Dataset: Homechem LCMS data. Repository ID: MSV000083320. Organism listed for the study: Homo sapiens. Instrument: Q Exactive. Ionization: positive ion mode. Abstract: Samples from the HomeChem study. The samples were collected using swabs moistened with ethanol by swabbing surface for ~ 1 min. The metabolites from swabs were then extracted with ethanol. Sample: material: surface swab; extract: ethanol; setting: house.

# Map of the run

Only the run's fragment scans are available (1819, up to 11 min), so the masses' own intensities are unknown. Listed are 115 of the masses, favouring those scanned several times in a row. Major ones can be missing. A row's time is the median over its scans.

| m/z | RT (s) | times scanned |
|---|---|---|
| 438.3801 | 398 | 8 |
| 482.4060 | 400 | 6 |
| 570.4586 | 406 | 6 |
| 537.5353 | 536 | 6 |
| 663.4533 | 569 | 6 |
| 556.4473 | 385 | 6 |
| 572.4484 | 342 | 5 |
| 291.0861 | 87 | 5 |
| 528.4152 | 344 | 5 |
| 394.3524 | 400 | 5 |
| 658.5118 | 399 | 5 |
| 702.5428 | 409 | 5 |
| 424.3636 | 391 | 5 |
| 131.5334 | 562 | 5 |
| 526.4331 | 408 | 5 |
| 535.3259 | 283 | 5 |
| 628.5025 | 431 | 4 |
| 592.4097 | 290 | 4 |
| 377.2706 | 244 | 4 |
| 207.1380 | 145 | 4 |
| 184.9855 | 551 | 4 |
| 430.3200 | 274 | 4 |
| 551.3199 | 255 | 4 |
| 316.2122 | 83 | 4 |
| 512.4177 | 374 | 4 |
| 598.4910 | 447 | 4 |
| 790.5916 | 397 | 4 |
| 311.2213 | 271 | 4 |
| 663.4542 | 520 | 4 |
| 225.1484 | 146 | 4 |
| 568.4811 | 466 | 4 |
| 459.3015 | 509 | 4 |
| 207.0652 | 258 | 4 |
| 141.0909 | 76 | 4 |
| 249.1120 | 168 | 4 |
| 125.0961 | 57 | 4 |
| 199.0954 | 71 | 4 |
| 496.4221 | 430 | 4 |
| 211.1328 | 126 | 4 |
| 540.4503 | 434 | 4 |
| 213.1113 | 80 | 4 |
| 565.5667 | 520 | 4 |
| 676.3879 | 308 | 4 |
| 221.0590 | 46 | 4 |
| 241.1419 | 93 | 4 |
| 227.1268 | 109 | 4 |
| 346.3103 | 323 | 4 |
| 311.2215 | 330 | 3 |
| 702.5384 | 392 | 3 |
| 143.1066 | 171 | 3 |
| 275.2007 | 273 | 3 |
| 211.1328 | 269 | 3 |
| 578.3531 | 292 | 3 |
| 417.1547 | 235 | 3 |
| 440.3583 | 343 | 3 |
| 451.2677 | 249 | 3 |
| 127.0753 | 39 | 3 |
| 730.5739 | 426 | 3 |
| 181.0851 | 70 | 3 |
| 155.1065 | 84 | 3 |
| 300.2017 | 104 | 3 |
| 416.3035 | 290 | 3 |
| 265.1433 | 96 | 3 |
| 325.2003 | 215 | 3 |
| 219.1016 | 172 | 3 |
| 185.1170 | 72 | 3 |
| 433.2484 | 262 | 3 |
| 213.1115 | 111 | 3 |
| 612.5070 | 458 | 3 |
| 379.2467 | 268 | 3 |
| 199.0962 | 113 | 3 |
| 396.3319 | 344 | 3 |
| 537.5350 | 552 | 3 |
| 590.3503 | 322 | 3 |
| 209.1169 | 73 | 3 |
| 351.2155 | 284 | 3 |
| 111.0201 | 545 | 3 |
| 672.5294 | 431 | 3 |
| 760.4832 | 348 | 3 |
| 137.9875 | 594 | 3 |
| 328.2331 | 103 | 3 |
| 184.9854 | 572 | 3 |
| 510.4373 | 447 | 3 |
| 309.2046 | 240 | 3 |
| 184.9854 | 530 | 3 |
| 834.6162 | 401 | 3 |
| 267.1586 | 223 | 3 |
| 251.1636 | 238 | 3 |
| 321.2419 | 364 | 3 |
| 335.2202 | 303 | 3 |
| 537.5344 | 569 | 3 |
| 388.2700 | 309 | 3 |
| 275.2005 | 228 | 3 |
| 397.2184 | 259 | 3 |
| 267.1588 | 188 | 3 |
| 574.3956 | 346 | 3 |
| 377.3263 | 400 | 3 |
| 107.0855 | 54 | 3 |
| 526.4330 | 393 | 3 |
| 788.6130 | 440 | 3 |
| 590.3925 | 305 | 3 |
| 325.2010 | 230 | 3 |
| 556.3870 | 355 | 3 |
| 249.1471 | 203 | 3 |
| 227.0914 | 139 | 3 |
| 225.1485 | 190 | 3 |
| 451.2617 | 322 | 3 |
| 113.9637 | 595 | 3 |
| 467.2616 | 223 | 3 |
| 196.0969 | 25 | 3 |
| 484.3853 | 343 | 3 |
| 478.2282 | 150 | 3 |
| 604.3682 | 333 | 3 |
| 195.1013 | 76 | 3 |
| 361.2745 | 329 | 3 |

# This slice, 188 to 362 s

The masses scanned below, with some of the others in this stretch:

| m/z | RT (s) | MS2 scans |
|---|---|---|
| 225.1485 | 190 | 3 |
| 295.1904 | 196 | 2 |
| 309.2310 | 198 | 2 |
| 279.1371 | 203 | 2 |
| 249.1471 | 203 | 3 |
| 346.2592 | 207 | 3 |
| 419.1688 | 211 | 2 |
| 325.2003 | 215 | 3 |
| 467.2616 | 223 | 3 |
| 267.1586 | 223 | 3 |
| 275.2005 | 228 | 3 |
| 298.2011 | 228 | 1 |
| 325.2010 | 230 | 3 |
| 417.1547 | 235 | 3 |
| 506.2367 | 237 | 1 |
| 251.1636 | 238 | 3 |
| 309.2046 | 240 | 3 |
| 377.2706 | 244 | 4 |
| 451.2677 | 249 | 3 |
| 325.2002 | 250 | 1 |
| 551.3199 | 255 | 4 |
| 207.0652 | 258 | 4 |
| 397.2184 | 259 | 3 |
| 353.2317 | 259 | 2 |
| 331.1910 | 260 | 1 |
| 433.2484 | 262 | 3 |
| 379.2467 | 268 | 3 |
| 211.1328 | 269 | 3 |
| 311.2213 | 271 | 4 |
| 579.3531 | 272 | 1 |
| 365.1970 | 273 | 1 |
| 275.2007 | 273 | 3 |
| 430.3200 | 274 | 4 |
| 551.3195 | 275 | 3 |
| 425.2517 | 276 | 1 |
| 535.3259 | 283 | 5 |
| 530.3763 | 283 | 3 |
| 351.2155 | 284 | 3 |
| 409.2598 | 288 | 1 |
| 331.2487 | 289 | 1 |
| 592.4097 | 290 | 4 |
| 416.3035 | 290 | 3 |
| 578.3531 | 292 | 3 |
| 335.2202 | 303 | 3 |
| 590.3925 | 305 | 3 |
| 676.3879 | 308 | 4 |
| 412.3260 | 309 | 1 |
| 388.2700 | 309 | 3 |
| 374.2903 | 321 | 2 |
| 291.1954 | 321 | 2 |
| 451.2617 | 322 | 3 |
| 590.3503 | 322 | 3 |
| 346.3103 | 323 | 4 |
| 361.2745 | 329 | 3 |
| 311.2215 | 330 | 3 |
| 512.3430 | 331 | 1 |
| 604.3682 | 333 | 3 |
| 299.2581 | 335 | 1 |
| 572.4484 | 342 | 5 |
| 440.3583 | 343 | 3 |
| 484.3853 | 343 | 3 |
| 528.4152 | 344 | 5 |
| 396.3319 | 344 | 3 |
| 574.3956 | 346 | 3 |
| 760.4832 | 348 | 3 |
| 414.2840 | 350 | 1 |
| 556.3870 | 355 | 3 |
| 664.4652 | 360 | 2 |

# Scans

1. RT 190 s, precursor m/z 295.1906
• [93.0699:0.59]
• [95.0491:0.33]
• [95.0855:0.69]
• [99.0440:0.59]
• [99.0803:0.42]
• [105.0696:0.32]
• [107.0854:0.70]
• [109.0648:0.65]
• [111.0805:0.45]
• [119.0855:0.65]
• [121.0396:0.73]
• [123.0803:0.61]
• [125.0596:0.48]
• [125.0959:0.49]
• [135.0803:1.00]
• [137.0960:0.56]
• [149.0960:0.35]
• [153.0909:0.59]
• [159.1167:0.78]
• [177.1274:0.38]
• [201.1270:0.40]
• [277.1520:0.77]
Likely formula C17H26O4 ([M+H]+, ion C17H27O4+).
Peak assignments:
- 93.0699 C7H9+
- 95.0491 C6H7O+
- 95.0855 C7H11+
- 99.0440 C5H7O2+
- 99.0803 C6H11O+
- 105.0696 C8H9+
- 107.0854 C8H11+
- 109.0648 C7H9O+
- 111.0805 C7H11O+
- 119.0855 C9H11+
- 123.0803 C8H11O+
- 125.0596 C7H9O2+
- 125.0959 C8H13O+
- 135.0803 C9H11O+
- 137.0960 C9H13O+
- 149.0960 C10H13O+
- 153.0909 C9H13O2+
- 159.1167 C12H15+
- 177.1274 C12H17O+
- 201.1270 C14H17O+

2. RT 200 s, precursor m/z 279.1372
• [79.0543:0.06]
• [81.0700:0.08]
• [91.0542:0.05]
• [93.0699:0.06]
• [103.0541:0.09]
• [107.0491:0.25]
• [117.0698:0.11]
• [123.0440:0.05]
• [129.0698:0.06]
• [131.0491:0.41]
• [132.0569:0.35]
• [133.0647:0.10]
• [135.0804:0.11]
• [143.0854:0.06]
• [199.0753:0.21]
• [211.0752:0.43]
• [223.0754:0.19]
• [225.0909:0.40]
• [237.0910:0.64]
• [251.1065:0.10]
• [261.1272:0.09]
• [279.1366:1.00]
Likely formula C19H18O2 ([M+H]+, ion C19H19O2+).
Peak assignments:
- 79.0543 C6H7+
- 81.0700 C6H9+
- 91.0542 C7H7+
- 93.0699 C7H9+
- 103.0541 C8H7+
- 107.0491 C7H7O+
- 117.0698 C9H9+
- 123.0440 C7H7O2+
- 129.0698 C10H9+
- 131.0491 C9H7O+
- 132.0569 C9H8O+•
- 133.0647 C9H9O+
- 135.0804 C9H11O+
- 143.0854 C11H11+
- 199.0753 C13H11O2+ (loss of C6H8)
- 211.0752 C14H11O2+ (loss of C5H8)
- 223.0754 C15H11O2+ (loss of C4H8)
- 225.0909 C15H13O2+ (loss of C4H6)
- 237.0910 C16H13O2+ (loss of C3H6)
- 251.1065 C17H15O2+ (loss of C2H4)
- 261.1272 C19H17O+ (loss of H2O)
- 279.1366 C19H19O2+ (precursor)
Ranked candidates:
- Oc1ccc2cc1Oc1ccc(cc1)CCC=CC=CC2 as [M+H]+, p=26%
- Oc1ccc2cc1Oc1ccc(cc1)CCC=CC(O)CC2 as [M+H-H2O]+, p=4%
- other, p=70%

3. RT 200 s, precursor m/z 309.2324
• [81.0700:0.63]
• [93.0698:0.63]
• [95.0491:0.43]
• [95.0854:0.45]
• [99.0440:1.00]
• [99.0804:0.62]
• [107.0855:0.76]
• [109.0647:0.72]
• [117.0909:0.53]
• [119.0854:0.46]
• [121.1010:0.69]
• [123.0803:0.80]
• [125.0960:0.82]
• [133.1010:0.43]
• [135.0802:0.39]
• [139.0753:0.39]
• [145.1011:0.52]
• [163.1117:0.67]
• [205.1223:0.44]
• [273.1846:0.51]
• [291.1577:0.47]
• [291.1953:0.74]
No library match. No confident formula. Fragments with one fitting formula: 145.1011 C11H13+, 133.1010 C10H13+, 121.1010 C9H13+, 119.0854 C9H11+, 109.0647 C7H9O+, 107.0855 C8H11+, 99.0804 C6H11O+, 99.0440 C5H7O2+, 95.0854 C7H11+, 95.0491 C6H7O+, 93.0698 C7H9+, 81.0700 C6H9+.

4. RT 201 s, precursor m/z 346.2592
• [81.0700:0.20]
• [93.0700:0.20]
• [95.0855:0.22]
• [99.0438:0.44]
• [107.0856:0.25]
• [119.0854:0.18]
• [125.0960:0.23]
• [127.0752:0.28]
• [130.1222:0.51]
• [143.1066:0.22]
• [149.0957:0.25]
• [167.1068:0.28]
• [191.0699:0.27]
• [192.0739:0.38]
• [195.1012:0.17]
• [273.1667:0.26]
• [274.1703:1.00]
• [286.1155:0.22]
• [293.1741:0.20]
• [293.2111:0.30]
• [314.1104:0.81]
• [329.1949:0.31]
Ion formula probably C18H36NO5+.
Peak assignments:
- 81.0700 C6H9+
- 93.0700 C7H9+
- 95.0855 C7H11+
- 99.0438 C5H7O2+
- 107.0856 C8H11+
- 119.0854 C9H11+
- 125.0960 C8H13O+
- 127.0752 C7H11O2+
- 143.1066 C8H15O2+
- 149.0957 C10H13O+
- 167.1068 C10H15O2+
- 293.2111 C18H29O3+ (loss of 2 H2O + NH3)

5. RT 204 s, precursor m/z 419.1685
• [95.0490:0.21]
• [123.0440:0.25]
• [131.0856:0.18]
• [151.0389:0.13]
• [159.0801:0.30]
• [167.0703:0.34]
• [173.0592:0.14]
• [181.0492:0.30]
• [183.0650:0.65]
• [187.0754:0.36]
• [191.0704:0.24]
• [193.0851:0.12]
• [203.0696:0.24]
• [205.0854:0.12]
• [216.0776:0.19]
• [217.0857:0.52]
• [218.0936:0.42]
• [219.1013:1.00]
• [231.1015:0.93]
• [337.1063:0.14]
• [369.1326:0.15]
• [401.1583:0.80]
Likely formula C22H26O8 ([M+H]+, ion C22H27O8+).
Peak assignments:
- 95.0490 C6H7O+
- 123.0440 C7H7O2+
- 131.0856 C10H11+
- 151.0389 C8H7O3+
- 159.0801 C11H11O+
- 167.0703 C9H11O3+
- 173.0592 C11H9O2+
- 181.0492 C9H9O4+
- 183.0650 C9H11O4+
- 187.0754 C12H11O2+
- 191.0704 C11H11O3+
- 193.0851 C11H13O3+
- 203.0696 C12H11O3+
- 205.0854 C12H13O3+
- 216.0776 C13H12O3+•
- 217.0857 C13H13O3+
- 218.0936 C13H14O3+•
- 219.1013 C13H15O3+
- 231.1015 C14H15O3+
- 337.1063 C20H17O5+
- 369.1326 C21H21O6+
- 401.1583 C22H25O7+ (loss of H2O)

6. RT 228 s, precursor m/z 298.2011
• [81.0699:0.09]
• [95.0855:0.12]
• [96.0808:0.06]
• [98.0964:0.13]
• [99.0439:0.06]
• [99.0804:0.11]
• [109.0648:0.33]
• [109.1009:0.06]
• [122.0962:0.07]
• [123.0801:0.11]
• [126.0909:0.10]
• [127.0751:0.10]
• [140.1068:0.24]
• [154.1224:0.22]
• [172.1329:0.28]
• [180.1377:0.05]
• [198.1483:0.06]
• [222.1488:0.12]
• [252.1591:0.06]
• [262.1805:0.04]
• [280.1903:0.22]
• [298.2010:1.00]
Composition C16H28NO4+; not identified further.
Peak assignments:
- 81.0699 C6H9+
- 95.0855 C7H11+
- 96.0808 C6H10N+
- 98.0964 C6H12N+
- 99.0439 C5H7O2+
- 99.0804 C6H11O+
- 109.0648 C7H9O+
- 109.1009 C8H13+
- 122.0962 C8H12N+
- 123.0801 C8H11O+
- 126.0909 C7H12NO+
- 127.0751 C7H11O2+
- 140.1068 C8H14NO+
- 154.1224 C9H16NO+
- 172.1329 C9H18NO2+
- 180.1377 C11H18NO+
- 198.1483 C11H20NO2+
- 222.1488 C13H20NO2+ (loss of C3H8O2)
- 252.1591 C14H22NO3+ (loss of C2H6O)
- 262.1805 C16H24NO2+ (loss of 2 H2O)
- 280.1903 C16H26NO3+ (loss of H2O)
- 298.2010 C16H28NO4+ (precursor)

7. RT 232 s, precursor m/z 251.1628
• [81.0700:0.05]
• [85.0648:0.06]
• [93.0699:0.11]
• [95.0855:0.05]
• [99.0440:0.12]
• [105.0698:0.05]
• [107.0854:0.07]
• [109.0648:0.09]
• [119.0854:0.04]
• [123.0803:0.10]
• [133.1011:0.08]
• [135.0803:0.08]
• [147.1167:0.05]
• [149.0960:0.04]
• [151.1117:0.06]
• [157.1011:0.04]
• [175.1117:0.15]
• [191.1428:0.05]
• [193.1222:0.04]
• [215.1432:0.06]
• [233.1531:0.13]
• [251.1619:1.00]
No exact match. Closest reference: Dihydroartemisinin, CC1CCC2C(C)C(O)OC3OC4(C)CCC1C32OO4 ([M+H-2H2O]+ 249.1485), shifted by +2.0157 (+H2). Ion formula C15H23O3+. Treat the relationship as a lead only.
Peak assignments:
- 81.0700 C6H9+
- 85.0648 C5H9O+
- 93.0699 C7H9+
- 95.0855 C7H11+
- 105.0698 C8H9+
- 107.0854 C8H11+
- 109.0648 C7H9O+
- 119.0854 C9H11+
- 123.0803 C8H11O+
- 133.1011 C10H13+
- 135.0803 C9H11O+
- 147.1167 C11H15+
- 149.0960 C10H13O+
- 151.1117 C10H15O+
- 157.1011 C12H13+
- 175.1117 C12H15O+ (loss of C3H8O2)
- 191.1428 C13H19O+ (loss of C2H4O2)
- 193.1222 C12H17O2+ (loss of C3H6O)
- 215.1432 C15H19O+ (loss of 2 H2O)
- 233.1531 C15H21O2+ (loss of H2O)
- 251.1619 C15H23O3+ (precursor)

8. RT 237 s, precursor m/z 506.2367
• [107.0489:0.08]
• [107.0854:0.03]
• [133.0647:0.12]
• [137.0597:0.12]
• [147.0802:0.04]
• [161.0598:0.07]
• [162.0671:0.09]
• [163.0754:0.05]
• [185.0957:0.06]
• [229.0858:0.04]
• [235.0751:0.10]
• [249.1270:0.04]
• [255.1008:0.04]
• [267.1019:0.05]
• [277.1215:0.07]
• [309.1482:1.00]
Likely formula C26H32O9 ([M+NH4]+, ion C26H36NO9+).
Peak assignments:
- 107.0489 C7H7O+
- 133.0647 C9H9O+
- 137.0597 C8H9O2+
- 147.0802 C10H11O+
- 161.0598 C10H9O2+
- 163.0754 C10H11O2+
- 185.0957 C13H13O+
- 229.0858 C14H13O3+
- 235.0751 C16H11O2+
- 255.1008 C16H15O3+
- 267.1019 C17H15O3+
- 277.1215 C19H17O2+
- 309.1482 C20H21O3+

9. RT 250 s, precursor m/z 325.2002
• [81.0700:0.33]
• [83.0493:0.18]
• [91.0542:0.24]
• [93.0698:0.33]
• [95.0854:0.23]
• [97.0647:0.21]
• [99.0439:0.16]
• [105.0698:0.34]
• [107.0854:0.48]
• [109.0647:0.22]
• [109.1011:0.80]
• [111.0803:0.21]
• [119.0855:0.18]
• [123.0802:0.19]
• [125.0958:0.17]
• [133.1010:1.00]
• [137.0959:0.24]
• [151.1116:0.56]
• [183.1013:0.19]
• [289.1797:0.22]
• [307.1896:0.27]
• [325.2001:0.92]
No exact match. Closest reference: FA 18:2;O3 ([M+H-2H2O]+ 293.2111), shifted by +31.9898 (+O2). Ion formula C18H29O5+. The formula is firmer than the structure.
Peak assignments:
- 81.0700 C6H9+
- 91.0542 C7H7+
- 93.0698 C7H9+
- 95.0854 C7H11+
- 97.0647 C6H9O+
- 99.0439 C5H7O2+
- 105.0698 C8H9+
- 107.0854 C8H11+
- 109.0647 C7H9O+
- 109.1011 C8H13+
- 119.0855 C9H11+
- 123.0802 C8H11O+
- 125.0958 C8H13O+
- 133.1010 C10H13+
- 137.0959 C9H13O+
- 151.1116 C10H15O+
- 183.1013 C10H15O3+
- 289.1797 C18H25O3+ (loss of 2 H2O)
- 307.1896 C18H27O4+ (loss of H2O)
- 325.2001 C18H29O5+ (precursor)

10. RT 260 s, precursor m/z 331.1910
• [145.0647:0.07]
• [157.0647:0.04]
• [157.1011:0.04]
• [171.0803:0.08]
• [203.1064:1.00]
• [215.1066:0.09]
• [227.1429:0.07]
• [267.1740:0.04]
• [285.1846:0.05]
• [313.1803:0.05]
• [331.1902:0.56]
Composition C20H27O4+; not identified further. Class: Prenol lipids.
Peak assignments:
- 145.0647 C10H9O+
- 157.1011 C12H13+
- 171.0803 C12H11O+
- 203.1064 C13H15O2+
- 215.1066 C14H15O2+
- 227.1429 C16H19O+
- 267.1740 C19H23O+ (loss of CH2O2 + H2O)
- 285.1846 C19H25O2+ (loss of CH2O2)
- 313.1803 C20H25O3+ (loss of H2O)
- 331.1902 C20H27O4+ (precursor)

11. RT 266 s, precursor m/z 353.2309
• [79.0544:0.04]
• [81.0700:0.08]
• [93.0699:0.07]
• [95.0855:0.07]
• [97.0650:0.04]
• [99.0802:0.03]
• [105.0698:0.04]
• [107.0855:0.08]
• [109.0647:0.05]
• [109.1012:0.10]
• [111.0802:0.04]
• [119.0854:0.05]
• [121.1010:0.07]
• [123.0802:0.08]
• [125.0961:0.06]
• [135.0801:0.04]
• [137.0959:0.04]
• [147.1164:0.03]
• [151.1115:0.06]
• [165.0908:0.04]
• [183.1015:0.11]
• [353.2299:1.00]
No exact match. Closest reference: Sterebin A, CC(=O)C=CC1C(C)(O)C(O)C(O)C2C(C)(C)CCCC21C ([M+H]+ 311.2217), shifted by +42.0106 (+C2H2O). Ion C20H33O5+, neutral C20H32O5. The link is tentative.
Peak assignments:
- 79.0544 C6H7+
- 81.0700 C6H9+
- 93.0699 C7H9+
- 95.0855 C7H11+
- 97.0650 C6H9O+
- 99.0802 C6H11O+
- 105.0698 C8H9+
- 107.0855 C8H11+
- 109.0647 C7H9O+
- 109.1012 C8H13+
- 111.0802 C7H11O+
- 119.0854 C9H11+
- 121.1010 C9H13+
- 123.0802 C8H11O+
- 125.0961 C8H13O+
- 135.0801 C9H11O+
- 137.0959 C9H13O+
- 147.1164 C11H15+
- 151.1115 C10H15O+
- 165.0908 C10H13O2+
- 353.2299 C20H33O5+ (precursor)

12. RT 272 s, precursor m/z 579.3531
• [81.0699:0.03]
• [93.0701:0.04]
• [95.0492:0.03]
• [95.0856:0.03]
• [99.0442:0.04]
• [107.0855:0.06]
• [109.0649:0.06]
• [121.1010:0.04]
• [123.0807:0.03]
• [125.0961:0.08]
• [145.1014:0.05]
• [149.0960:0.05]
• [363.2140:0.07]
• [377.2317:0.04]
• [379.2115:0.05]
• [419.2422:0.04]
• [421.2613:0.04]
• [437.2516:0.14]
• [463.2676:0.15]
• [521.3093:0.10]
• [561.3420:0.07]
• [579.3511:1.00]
Ion formula probably C32H51O9+.
Peak assignments:
- 81.0699 C6H9+
- 93.0701 C7H9+
- 95.0492 C6H7O+
- 95.0856 C7H11+
- 99.0442 C5H7O2+
- 107.0855 C8H11+
- 109.0649 C7H9O+
- 121.1010 C9H13+
- 123.0807 C8H11O+
- 125.0961 C8H13O+
- 145.1014 C11H13+
- 149.0960 C10H13O+
- 377.2317 C22H33O5+
- 379.2115 C21H31O6+
- 419.2422 C24H35O6+
- 437.2516 C24H37O7+
- 463.2676 C26H39O7+
- 521.3093 C29H45O8+ (loss of C3H6O)
- 561.3420 C32H49O8+ (loss of H2O)
- 579.3511 C32H51O9+ (precursor)

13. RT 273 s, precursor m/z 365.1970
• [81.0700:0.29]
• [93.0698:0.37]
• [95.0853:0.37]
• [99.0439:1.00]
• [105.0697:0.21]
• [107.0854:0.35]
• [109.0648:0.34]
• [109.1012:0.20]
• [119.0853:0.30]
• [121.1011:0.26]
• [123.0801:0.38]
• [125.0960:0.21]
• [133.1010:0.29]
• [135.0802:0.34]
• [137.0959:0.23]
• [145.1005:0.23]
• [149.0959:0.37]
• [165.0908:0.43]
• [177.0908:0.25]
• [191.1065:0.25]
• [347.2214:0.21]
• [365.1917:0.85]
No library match. Candidate ion formulas, none certain: C21H25N4O2+ 0.61; C20H29O6+ 0.25. The first would be C21H24N4O2 as [M+H]+. If C21H25N4O2+: peaks explained: 191.1065 C12H15O2+, 177.0908 C11H13O2+, 165.0908 C10H13O2+, 149.0959 C10H13O+, 145.1005 C11H13+, 137.0959 C9H13O+, 135.0802 C9H11O+, 133.1010 C10H13+, 125.0960 C8H13O+, 123.0801 C8H11O+, 121.1011 C9H13+, 119.0853 C9H11+, 109.1012 C8H13+, 109.0648 C7H9O+, 107.0854 C8H11+, 105.0697 C8H9+, 99.0439 C5H7O2+, 95.0853 C7H11+, 93.0698 C7H9+, 81.0700 C6H9+.

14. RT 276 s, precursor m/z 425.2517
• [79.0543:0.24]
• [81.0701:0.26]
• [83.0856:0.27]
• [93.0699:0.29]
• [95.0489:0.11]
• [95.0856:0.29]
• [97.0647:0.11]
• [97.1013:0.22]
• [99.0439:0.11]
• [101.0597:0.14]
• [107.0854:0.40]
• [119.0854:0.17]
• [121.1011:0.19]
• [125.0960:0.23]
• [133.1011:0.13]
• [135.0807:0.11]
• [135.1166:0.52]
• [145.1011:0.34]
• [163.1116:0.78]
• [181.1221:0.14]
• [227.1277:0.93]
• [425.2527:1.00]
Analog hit: FA 18:3;O2 | [M+H-H2O]+ | delta +132.0423 | +C5H8O4. That gives C23H37O7+. The link is tentative.
Peak assignments:
- 79.0543 C6H7+
- 81.0701 C6H9+
- 83.0856 C6H11+
- 93.0699 C7H9+
- 95.0489 C6H7O+
- 95.0856 C7H11+
- 97.0647 C6H9O+
- 97.1013 C7H13+
- 107.0854 C8H11+
- 119.0854 C9H11+
- 121.1011 C9H13+
- 125.0960 C8H13O+
- 133.1011 C10H13+
- 135.0807 C9H11O+
- 135.1166 C10H15+
- 145.1011 C11H13+
- 163.1116 C11H15O+
- 227.1277 C12H19O4+
- 425.2527 C23H37O7+ (precursor)

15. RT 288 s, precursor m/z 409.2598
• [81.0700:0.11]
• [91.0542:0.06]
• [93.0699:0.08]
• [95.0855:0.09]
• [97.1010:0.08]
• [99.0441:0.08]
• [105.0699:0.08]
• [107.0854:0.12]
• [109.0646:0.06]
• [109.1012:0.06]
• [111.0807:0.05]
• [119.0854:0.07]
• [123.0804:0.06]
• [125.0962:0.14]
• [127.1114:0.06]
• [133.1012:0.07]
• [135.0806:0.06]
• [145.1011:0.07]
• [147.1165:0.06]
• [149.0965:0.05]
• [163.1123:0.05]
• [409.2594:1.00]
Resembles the [M+H]+ spectrum of 5-[5-(acetyloxymethyl)-1,2,4a-trimethyl-7-oxo-3,4,8,8a-tetrahydro-2H-naphthalen-1-yl]-3-methylpentanoic acid (CC(=O)OCC1=CC(=O)CC2C1(C)CCC(C)C2(C)CCC(C)CC(=O)O, m/z 379.2479); the precursor differs by +CH2O. Formula C23H36O6, [M+H]+. The formula is firmer than the structure.
Peak assignments:
- 81.0700 C6H9+
- 91.0542 C7H7+
- 93.0699 C7H9+
- 95.0855 C7H11+
- 97.1010 C7H13+
- 99.0441 C5H7O2+
- 105.0699 C8H9+
- 107.0854 C8H11+
- 109.0646 C7H9O+
- 109.1012 C8H13+
- 111.0807 C7H11O+
- 119.0854 C9H11+
- 123.0804 C8H11O+
- 125.0962 C8H13O+
- 127.1114 C8H15O+
- 133.1012 C10H13+
- 135.0806 C9H11O+
- 145.1011 C11H13+
- 147.1165 C11H15+
- 149.0965 C10H13O+
- 163.1123 C11H15O+
- 409.2594 C23H37O6+ (precursor)

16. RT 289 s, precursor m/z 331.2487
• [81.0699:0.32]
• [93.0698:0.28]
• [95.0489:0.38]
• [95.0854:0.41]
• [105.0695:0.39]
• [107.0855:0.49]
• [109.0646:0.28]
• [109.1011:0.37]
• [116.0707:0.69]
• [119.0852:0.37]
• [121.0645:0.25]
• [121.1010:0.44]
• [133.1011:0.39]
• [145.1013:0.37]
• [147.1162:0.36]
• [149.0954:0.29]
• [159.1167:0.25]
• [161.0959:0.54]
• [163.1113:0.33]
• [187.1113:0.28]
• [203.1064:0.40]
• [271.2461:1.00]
Likely formula C18H34O5 ([M+H]+, ion C18H35O5+). This scan alone may not settle the call.
Peak assignments:
- 81.0699 C6H9+
- 93.0698 C7H9+
- 95.0489 C6H7O+
- 95.0854 C7H11+
- 105.0695 C8H9+
- 107.0855 C8H11+
- 109.0646 C7H9O+
- 109.1011 C8H13+
- 119.0852 C9H11+
- 121.0645 C8H9O+
- 121.1010 C9H13+
- 133.1011 C10H13+
- 145.1013 C11H13+
- 147.1162 C11H15+
- 149.0954 C10H13O+
- 159.1167 C12H15+
- 161.0959 C11H13O+
- 163.1113 C11H15O+

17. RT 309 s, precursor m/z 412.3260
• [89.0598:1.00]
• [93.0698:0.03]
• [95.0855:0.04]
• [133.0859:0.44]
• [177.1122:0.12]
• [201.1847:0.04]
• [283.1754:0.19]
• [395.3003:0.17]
Likely formula C20H42O7 ([M+NH4]+, ion C20H46NO7+). Class: Organooxygen compounds.
Peak assignments:
- 89.0598 C4H9O2+
- 133.0859 C6H13O3+
- 177.1122 C8H17O4+
- 283.1754 C12H27O7+
- 395.3003 C20H43O7+ (loss of NH3)
Ranked candidates for C20H42O7 [M+NH4]+:
- CCCCCCCCOCCOCCOCCOCCOCCOCCO, p=38%
- CCCCC(CC)COCCOCCOCCOCCOCCOCCO, p=4%
- other, p=58%

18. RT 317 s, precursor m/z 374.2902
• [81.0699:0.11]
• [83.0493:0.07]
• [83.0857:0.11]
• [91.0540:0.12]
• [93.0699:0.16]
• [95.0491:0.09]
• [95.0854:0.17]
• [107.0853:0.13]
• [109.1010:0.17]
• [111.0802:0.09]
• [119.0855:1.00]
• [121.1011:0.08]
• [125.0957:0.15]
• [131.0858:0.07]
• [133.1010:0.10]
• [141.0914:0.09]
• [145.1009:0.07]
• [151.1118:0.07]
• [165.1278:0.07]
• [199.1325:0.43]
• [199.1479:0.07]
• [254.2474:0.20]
Ion formula probably C20H40NO5+.
Peak assignments:
- 81.0699 C6H9+
- 83.0493 C5H7O+
- 83.0857 C6H11+
- 91.0540 C7H7+
- 93.0699 C7H9+
- 95.0491 C6H7O+
- 95.0854 C7H11+
- 107.0853 C8H11+
- 109.1010 C8H13+
- 111.0802 C7H11O+
- 119.0855 C9H11+
- 121.1011 C9H13+
- 125.0957 C8H13O+
- 131.0858 C10H11+
- 133.1010 C10H13+
- 141.0914 C8H13O2+
- 145.1009 C11H13+
- 151.1118 C10H15O+
- 165.1278 C11H17O+
- 199.1325 C11H19O3+
- 199.1479 C15H19+
- 254.2474 C16H32NO+

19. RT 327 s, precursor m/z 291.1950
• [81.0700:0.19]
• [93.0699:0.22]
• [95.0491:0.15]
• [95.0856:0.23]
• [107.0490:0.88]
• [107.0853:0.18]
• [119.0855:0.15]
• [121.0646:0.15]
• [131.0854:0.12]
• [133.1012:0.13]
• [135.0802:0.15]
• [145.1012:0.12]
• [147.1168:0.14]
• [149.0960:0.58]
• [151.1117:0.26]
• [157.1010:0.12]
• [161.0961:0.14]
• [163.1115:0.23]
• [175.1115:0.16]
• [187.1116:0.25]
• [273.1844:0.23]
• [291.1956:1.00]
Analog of FA 18:4; mass difference +13.9793, +O -H2. Likely C18H26O3, observed as [M+H]+. The scaffold is a hypothesis.
Peak assignments:
- 81.0700 C6H9+
- 93.0699 C7H9+
- 95.0491 C6H7O+
- 95.0856 C7H11+
- 107.0490 C7H7O+
- 107.0853 C8H11+
- 119.0855 C9H11+
- 121.0646 C8H9O+
- 133.1012 C10H13+
- 135.0802 C9H11O+
- 145.1012 C11H13+
- 147.1168 C11H15+
- 149.0960 C10H13O+
- 151.1117 C10H15O+
- 157.1010 C12H13+
- 161.0961 C11H13O+
- 163.1115 C11H15O+
- 175.1115 C12H15O+
- 187.1116 C13H15O+
- 273.1844 C18H25O2+ (loss of H2O)
- 291.1956 C18H27O3+ (precursor)

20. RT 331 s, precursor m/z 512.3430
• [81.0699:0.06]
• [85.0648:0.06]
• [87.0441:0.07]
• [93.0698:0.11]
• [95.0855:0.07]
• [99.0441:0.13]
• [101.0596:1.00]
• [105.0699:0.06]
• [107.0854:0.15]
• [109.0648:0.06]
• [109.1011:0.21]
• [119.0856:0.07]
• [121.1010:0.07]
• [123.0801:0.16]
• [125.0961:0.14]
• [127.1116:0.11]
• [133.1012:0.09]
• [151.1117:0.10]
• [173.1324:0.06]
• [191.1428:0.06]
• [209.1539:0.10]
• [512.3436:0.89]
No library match. Candidate ion formulas, none certain: C24H50NO10+ 0.68. If C24H50NO10+: assigned product ions: 209.1539 C13H21O2+, 191.1428 C13H19O+, 173.1324 C13H17+, 151.1117 C10H15O+, 133.1012 C10H13+, 127.1116 C8H15O+, 125.0961 C8H13O+, 123.0801 C8H11O+, 121.1010 C9H13+, 119.0856 C9H11+, 109.1011 C8H13+, 109.0648 C7H9O+, 107.0854 C8H11+, 105.0699 C8H9+, 101.0596 C5H9O2+, 99.0441 C5H7O2+, 95.0855 C7H11+, 93.0698 C7H9+, 87.0441 C4H7O2+, 85.0648 C5H9O+, 81.0699 C6H9+.

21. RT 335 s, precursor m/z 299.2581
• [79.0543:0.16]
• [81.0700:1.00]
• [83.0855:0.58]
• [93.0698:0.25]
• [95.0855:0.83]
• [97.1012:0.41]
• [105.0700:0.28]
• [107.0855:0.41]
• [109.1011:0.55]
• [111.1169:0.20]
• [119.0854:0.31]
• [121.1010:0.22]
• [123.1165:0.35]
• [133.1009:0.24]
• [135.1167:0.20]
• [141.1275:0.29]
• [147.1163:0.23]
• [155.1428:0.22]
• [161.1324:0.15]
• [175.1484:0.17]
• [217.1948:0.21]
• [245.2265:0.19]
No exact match. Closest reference: FA 18:2;O ([M+H]+ 297.2424), shifted by +2.0157 (+H2). That gives C18H34O3 ([M+H]+). Treat the relationship as a lead only.
Peak assignments:
- 79.0543 C6H7+
- 81.0700 C6H9+
- 83.0855 C6H11+
- 93.0698 C7H9+
- 95.0855 C7H11+
- 97.1012 C7H13+
- 105.0700 C8H9+
- 107.0855 C8H11+
- 109.1011 C8H13+
- 111.1169 C8H15+
- 119.0854 C9H11+
- 121.1010 C9H13+
- 123.1165 C9H15+
- 133.1009 C10H13+
- 135.1167 C10H15+
- 141.1275 C9H17O+
- 147.1163 C11H15+
- 155.1428 C10H19O+
- 161.1324 C12H17+
- 245.2265 C18H29+ (loss of 3 H2O)

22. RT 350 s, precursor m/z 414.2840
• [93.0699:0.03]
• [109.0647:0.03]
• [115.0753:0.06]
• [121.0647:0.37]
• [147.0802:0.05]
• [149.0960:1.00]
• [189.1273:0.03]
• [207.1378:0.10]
Ion formula probably C22H40NO6+. This ion alone may not settle the call.
Peak assignments:
- 115.0753 C6H11O2+
- 121.0647 C8H9O+
- 147.0802 C10H11O+
- 149.0960 C10H13O+
- 207.1378 C13H19O2+

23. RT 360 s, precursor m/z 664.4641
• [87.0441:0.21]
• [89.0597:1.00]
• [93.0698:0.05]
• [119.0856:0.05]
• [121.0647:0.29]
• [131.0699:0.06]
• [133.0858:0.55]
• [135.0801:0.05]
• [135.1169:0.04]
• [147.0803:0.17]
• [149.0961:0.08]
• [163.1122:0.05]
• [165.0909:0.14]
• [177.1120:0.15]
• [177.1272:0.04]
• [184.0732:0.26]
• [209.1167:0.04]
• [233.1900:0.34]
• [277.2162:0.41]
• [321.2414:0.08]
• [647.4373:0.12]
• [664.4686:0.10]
Likely formula C34H62O11 ([M+NH4]+, ion C34H66NO11+).
Peak assignments:
- 87.0441 C4H7O2+
- 89.0597 C4H9O2+
- 93.0698 C7H9+
- 119.0856 C9H11+
- 121.0647 C8H9O+
- 131.0699 C6H11O3+
- 133.0858 C6H13O3+
- 135.0801 C9H11O+
- 147.0803 C10H11O+
- 149.0961 C10H13O+
- 163.1122 C11H15O+
- 165.0909 C10H13O2+
- 177.1120 C8H17O4+
- 177.1272 C12H17O+
- 233.1900 C16H25O+
- 277.2162 C18H29O2+
- 321.2414 C20H33O3+
- 647.4373 C34H63O11+ (loss of NH3)
- 664.4686 C34H66NO11+ (precursor)
Ranked candidates for C34H62O11 [M+NH4]+:
- Oxtoxynol-10, CC(C)(C)CC(C)(C)c1ccc(OCCOCCOCCOCCOCCOCCOCCOCCOCCOCCO)cc1, p=48%
- CCCCCCCCc1ccc(OCCOCCOCCOCCOCCOCCOCCOCCOCCOCCO)cc1, p=10%
- other, p=42%

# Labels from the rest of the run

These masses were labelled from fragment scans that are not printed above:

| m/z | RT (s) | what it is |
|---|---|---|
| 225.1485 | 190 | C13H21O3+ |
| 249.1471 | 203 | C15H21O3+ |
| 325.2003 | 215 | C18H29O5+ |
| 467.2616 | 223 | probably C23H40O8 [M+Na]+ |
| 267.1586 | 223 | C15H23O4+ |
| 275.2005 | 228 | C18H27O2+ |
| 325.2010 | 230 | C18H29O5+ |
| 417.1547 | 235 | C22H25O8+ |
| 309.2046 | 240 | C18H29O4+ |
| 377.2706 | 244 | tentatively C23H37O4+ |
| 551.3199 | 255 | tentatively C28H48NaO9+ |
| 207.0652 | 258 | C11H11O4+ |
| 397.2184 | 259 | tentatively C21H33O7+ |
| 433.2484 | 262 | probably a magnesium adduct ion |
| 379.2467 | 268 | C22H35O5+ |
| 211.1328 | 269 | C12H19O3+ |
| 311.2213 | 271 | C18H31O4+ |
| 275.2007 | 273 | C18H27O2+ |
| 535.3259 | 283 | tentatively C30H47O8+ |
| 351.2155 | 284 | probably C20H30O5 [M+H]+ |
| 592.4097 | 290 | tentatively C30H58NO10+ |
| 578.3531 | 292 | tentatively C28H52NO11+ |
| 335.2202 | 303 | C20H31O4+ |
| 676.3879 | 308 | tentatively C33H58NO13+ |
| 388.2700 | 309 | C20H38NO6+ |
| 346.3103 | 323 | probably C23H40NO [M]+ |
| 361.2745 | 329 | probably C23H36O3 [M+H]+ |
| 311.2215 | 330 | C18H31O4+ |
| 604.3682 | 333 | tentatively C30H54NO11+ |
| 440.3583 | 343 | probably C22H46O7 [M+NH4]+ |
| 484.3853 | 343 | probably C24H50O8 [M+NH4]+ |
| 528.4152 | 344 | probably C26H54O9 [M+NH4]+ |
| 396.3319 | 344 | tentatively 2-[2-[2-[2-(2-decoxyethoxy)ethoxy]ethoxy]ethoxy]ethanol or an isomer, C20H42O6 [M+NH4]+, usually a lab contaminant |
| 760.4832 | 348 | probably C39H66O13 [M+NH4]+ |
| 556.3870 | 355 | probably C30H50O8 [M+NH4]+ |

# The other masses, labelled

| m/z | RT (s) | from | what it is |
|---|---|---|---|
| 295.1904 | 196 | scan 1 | probably C17H26O4 [M+H]+ |
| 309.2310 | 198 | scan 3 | unassigned |
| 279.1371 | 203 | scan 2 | probably C19H18O2 [M+H]+ |
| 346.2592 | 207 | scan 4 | tentatively C18H36NO5+ |
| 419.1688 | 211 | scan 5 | probably C22H26O8 [M+H]+ |
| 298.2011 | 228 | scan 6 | C16H28NO4+ |
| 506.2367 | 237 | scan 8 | probably C26H32O9 [M+NH4]+ |
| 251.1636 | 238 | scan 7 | C15H23O3+ |
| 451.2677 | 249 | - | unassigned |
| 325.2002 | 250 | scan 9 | C18H29O5+ |
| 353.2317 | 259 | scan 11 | probably C20H32O5 [M+H]+ |
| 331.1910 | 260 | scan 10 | C20H27O4+ |
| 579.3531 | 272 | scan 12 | tentatively C32H51O9+ |
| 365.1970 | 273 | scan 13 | unassigned |
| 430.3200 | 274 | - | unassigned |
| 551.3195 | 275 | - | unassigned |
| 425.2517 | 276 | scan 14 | C23H37O7+ |
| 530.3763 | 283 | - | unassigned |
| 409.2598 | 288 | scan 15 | probably C23H36O6 [M+H]+ |
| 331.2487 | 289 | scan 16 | probably C18H34O5 [M+H]+ |
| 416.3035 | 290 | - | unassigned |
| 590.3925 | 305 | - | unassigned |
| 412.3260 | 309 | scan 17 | probably C20H42O7 [M+NH4]+ |
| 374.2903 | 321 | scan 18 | tentatively C20H40NO5+ |
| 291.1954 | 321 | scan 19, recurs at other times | probably C18H26O3 [M+H]+ (perhaps background, or a peak's tail) |
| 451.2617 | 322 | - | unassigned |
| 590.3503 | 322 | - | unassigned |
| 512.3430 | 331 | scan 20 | unassigned |
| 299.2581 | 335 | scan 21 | probably C18H34O3 [M+H]+ |
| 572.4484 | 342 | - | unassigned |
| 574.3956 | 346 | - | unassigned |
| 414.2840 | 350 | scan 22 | tentatively C22H40NO6+ |
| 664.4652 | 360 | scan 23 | probably C34H62O11 [M+NH4]+ |